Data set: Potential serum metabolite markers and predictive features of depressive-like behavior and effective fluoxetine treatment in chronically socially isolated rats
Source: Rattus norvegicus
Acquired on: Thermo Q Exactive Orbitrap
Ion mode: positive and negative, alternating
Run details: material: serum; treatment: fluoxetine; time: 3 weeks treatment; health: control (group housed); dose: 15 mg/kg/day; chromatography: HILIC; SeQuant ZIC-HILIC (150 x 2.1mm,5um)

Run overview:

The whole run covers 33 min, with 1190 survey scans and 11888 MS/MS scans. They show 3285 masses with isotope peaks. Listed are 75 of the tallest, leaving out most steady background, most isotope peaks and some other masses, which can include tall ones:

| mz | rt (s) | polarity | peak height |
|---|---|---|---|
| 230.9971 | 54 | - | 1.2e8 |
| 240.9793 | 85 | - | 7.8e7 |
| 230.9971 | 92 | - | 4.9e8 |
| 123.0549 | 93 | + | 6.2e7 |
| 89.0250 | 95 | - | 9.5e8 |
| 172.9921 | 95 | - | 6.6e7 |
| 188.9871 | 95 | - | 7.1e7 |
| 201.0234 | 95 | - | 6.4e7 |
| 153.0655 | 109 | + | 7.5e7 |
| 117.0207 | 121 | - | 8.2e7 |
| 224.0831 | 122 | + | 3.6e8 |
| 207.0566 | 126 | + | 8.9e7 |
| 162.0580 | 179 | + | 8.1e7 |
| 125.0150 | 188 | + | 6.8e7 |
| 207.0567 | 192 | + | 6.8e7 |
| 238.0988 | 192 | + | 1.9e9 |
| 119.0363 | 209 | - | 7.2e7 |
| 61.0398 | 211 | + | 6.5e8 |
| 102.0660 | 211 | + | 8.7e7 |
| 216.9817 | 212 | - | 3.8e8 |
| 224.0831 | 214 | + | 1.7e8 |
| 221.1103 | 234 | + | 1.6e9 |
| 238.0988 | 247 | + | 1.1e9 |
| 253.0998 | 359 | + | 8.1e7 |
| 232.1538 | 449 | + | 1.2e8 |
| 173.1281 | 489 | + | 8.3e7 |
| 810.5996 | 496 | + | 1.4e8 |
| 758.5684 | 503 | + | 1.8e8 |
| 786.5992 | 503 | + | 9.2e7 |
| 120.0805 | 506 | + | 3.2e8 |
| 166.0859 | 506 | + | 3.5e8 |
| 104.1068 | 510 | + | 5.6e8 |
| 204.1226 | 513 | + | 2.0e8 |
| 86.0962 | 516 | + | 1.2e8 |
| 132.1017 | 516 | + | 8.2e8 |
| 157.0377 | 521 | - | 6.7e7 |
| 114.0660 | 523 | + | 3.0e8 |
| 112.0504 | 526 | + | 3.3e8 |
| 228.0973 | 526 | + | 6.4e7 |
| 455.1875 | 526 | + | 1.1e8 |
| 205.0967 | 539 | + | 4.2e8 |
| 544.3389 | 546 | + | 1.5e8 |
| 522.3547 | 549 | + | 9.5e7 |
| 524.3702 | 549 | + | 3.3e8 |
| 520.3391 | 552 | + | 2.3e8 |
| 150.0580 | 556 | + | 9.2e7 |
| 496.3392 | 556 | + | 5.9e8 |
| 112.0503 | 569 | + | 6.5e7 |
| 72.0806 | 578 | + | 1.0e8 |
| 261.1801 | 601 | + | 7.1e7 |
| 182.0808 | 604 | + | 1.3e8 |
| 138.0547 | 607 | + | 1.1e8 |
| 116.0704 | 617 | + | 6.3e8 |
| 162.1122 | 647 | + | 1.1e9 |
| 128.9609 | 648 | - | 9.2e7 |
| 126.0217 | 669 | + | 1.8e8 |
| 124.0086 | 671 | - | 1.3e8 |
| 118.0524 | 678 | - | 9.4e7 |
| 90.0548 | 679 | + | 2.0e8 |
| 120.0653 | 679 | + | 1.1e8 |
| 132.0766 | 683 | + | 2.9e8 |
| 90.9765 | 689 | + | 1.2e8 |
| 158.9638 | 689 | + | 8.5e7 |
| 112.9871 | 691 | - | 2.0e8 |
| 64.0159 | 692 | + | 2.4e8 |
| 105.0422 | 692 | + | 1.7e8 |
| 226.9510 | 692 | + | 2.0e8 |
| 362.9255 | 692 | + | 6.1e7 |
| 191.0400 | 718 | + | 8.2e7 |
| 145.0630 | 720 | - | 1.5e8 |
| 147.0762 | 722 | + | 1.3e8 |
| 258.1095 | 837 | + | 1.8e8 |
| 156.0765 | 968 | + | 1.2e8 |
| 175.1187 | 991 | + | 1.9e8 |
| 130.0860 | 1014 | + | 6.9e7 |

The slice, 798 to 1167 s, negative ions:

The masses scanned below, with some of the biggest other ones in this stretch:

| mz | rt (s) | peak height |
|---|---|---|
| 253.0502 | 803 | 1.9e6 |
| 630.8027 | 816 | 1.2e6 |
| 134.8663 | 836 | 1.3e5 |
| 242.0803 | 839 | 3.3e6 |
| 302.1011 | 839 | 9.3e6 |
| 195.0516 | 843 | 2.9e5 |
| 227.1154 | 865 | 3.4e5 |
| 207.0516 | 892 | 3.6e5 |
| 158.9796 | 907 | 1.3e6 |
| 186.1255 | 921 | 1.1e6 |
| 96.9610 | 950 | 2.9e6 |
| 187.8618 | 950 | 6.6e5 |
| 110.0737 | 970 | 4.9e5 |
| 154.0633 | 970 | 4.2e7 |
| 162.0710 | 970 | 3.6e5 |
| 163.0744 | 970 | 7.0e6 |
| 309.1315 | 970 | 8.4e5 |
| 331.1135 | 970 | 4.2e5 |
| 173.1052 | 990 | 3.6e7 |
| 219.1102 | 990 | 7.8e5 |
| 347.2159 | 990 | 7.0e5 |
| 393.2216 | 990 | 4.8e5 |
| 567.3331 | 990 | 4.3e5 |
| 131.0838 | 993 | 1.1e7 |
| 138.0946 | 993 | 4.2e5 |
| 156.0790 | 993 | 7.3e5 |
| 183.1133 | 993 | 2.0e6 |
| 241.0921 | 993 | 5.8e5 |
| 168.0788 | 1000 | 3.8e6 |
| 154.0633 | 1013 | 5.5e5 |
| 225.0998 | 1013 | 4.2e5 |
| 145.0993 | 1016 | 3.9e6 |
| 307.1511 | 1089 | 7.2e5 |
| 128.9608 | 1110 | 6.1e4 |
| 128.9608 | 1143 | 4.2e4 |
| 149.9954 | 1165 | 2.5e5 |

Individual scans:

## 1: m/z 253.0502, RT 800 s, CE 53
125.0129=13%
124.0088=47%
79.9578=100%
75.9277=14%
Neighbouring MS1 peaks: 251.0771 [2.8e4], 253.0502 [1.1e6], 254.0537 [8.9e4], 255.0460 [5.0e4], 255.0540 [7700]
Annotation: Likely Glutaurine, NC(CCC(=O)NCCS(=O)(=O)O)C(=O)O (C7H14N2O6S, [M-H]-). Class: Carboxylic acids and derivatives.
Candidates for C7H14N2O6S [M-H]-, with the chance of each: 0.71 Glutaurine, NC(CCC(=O)NCCS(=O)(=O)O)C(=O)O; 0.29 other

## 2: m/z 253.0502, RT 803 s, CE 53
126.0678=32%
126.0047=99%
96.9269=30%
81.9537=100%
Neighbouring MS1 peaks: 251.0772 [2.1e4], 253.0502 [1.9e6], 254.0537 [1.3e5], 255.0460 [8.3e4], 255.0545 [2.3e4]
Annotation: Tentative composition C7H13N2O6S-. A better scan would help confirm this.

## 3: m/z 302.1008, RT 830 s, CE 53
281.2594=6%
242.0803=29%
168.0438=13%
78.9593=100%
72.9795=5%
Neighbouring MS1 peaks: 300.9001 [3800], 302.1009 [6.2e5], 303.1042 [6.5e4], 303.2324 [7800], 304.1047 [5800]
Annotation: Ion formula C9H21NO8P-; adduct and structure open.
Peak formulas, by exact mass: 242.0803 C7H17NO6P- (loss of C2H4O2); 168.0438 C4H11NO4P- (loss of C5H10O4); 78.9593 O3P-

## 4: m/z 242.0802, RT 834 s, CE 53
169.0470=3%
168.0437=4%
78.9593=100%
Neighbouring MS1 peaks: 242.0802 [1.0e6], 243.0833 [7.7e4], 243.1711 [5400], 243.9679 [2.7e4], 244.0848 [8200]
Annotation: Elutes with scan 3, whose fragments include this mass, so it may be a piece formed before the scan. From this scan alone: Likely formula C7H18NO6P ([M-H]-, ion C7H17NO6P-).
Peak formulas, by exact mass: 168.0437 C4H11NO4P- (loss of C3H6O2); 78.9593 O3P- (loss of C7H17NO3)

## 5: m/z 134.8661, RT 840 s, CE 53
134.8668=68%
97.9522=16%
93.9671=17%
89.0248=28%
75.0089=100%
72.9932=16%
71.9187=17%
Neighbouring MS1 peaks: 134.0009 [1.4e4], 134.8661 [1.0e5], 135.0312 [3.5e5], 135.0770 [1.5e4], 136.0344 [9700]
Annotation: No annotation. The spectrum may be mixed.

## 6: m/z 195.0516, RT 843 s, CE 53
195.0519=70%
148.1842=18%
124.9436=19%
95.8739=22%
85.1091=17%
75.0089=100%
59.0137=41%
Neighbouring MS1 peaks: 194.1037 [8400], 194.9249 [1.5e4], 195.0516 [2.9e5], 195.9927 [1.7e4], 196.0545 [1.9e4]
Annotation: Ion formula C6H11O7-; adduct and structure open.
Peak formulas, by exact mass: 195.0519 C6H11O7- (precursor); 75.0089 C2H3O3- (loss of C4H8O4); 59.0137 C2H3O2- (loss of C4H8O5)

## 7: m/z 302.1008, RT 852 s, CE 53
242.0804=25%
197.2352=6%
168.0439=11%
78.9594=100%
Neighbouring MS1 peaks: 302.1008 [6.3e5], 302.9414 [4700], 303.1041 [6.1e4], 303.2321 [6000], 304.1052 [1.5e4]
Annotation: Ion formula C9H21NO8P-; adduct and structure open.
Peak formulas, by exact mass: 242.0804 C7H17NO6P- (loss of C2H4O2); 168.0439 C4H11NO4P- (loss of C5H10O4); 78.9594 O3P-

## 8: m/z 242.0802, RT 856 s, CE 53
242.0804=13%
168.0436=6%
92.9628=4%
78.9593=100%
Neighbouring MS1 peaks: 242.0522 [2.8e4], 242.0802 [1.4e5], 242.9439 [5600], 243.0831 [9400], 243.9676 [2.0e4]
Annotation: This mass peaks at the same time as that of scan 3, whose fragments include this mass, so it may be a piece broken off in the ion source. From this scan alone: Likely formula C7H18NO6P ([M-H]-, ion C7H17NO6P-). Class: Organic phosphoric acids and derivatives. A better scan would help confirm this.
Peak formulas, by exact mass: 242.0804 C7H17NO6P- (precursor); 168.0436 C4H11NO4P- (loss of C3H6O2); 78.9593 O3P- (loss of C7H17NO3)

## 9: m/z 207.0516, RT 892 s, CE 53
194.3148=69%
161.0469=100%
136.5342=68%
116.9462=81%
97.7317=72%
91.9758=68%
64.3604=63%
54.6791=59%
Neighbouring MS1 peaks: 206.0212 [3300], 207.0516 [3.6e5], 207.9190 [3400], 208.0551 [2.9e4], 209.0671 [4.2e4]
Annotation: Tentative composition C8H15O2S2-. Much of the strong signal is not assigned to this ion.

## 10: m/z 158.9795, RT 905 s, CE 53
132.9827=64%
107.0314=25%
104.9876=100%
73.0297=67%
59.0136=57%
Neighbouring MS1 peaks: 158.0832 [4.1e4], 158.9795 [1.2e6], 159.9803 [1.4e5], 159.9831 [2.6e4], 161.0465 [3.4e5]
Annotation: Likely inorganic or metal-containing ion. A better scan would help confirm this.

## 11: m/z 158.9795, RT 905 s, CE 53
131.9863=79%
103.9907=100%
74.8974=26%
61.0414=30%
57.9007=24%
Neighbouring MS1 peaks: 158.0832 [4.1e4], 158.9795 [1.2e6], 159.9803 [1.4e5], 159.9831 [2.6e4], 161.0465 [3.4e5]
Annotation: Likely inorganic or metal-containing ion. A better scan would help confirm this.

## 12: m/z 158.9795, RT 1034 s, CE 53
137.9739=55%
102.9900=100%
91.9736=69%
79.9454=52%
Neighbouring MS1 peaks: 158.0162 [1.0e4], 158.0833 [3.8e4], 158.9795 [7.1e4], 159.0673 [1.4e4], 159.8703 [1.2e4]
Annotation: Likely inorganic or metal-containing ion.

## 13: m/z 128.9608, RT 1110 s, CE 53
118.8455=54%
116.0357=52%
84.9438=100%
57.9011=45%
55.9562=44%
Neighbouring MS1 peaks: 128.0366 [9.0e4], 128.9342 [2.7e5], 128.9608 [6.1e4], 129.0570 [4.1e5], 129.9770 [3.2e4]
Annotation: Likely inorganic or metal-containing ion. The spectrum may be mixed.

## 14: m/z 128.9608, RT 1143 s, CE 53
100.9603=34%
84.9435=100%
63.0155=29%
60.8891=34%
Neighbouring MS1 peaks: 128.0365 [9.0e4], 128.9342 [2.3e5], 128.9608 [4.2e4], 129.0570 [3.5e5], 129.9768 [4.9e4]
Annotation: Likely inorganic or metal-containing ion. The spectrum may be mixed.

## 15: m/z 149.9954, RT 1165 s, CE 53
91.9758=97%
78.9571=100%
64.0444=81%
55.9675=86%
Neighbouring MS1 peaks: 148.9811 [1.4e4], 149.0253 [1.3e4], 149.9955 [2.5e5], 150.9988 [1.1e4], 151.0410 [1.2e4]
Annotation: Likely inorganic or metal-containing ion.

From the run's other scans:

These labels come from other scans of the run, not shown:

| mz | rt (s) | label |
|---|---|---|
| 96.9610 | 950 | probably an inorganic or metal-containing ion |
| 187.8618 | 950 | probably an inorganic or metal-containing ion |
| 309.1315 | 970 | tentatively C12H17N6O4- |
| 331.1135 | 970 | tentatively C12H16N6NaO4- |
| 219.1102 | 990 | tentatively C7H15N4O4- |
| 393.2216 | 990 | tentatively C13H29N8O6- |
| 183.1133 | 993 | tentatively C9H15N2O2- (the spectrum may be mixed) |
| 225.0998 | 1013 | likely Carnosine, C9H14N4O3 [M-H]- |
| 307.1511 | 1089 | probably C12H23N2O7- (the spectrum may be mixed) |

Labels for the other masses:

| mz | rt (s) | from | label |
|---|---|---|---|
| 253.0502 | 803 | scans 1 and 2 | likely Glutaurine, C7H14N2O6S [M-H]- |
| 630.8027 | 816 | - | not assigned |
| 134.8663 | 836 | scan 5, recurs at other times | not assigned (perhaps background, or a peak's tail) |
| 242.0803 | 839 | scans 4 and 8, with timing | C7H17NO6P-, probably an in-source fragment of the molecule that gives 302.1011 (C9H21NO8P-) |
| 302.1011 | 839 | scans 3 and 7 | C9H21NO8P- |
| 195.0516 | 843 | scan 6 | C6H11O7- |
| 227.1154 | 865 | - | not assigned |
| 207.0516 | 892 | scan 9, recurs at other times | tentatively C8H15O2S2- (the spectrum may be mixed) (perhaps background, or a peak's tail) |
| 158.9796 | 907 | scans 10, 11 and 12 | probably an inorganic or metal-containing ion |
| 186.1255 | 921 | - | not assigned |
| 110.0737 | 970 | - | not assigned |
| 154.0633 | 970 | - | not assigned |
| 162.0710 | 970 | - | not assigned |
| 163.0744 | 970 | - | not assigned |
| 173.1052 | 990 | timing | probably [M-H]- of the molecule that gives 219.1102 (tentatively C6H14N4O2) |
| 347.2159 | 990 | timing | probably [2M-H]- of the molecule that gives 219.1102 (tentatively C6H14N4O2) |
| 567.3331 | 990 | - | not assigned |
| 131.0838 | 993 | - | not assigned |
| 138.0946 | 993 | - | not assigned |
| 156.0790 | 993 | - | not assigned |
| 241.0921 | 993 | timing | probably [M-H+HCOONa]- of the molecule that gives 219.1102 (tentatively C6H14N4O2) |
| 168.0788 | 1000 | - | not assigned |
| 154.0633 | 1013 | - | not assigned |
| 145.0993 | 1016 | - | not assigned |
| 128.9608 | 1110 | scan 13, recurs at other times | probably an inorganic or metal-containing ion (perhaps background, or a peak's tail) |
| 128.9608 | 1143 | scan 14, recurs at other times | probably an inorganic or metal-containing ion (perhaps background, or a peak's tail) |
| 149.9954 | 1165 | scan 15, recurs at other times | probably an inorganic or metal-containing ion (perhaps background, or a peak's tail) |

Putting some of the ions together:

- At 990 s, 4 masses probably come from one molecule, C6H14N4O2: 219.1102 [M+HCOO]-, 173.1052 [M-H]-, 241.0921 [M-H+HCOONa]- and 347.2159 [2M-H]-.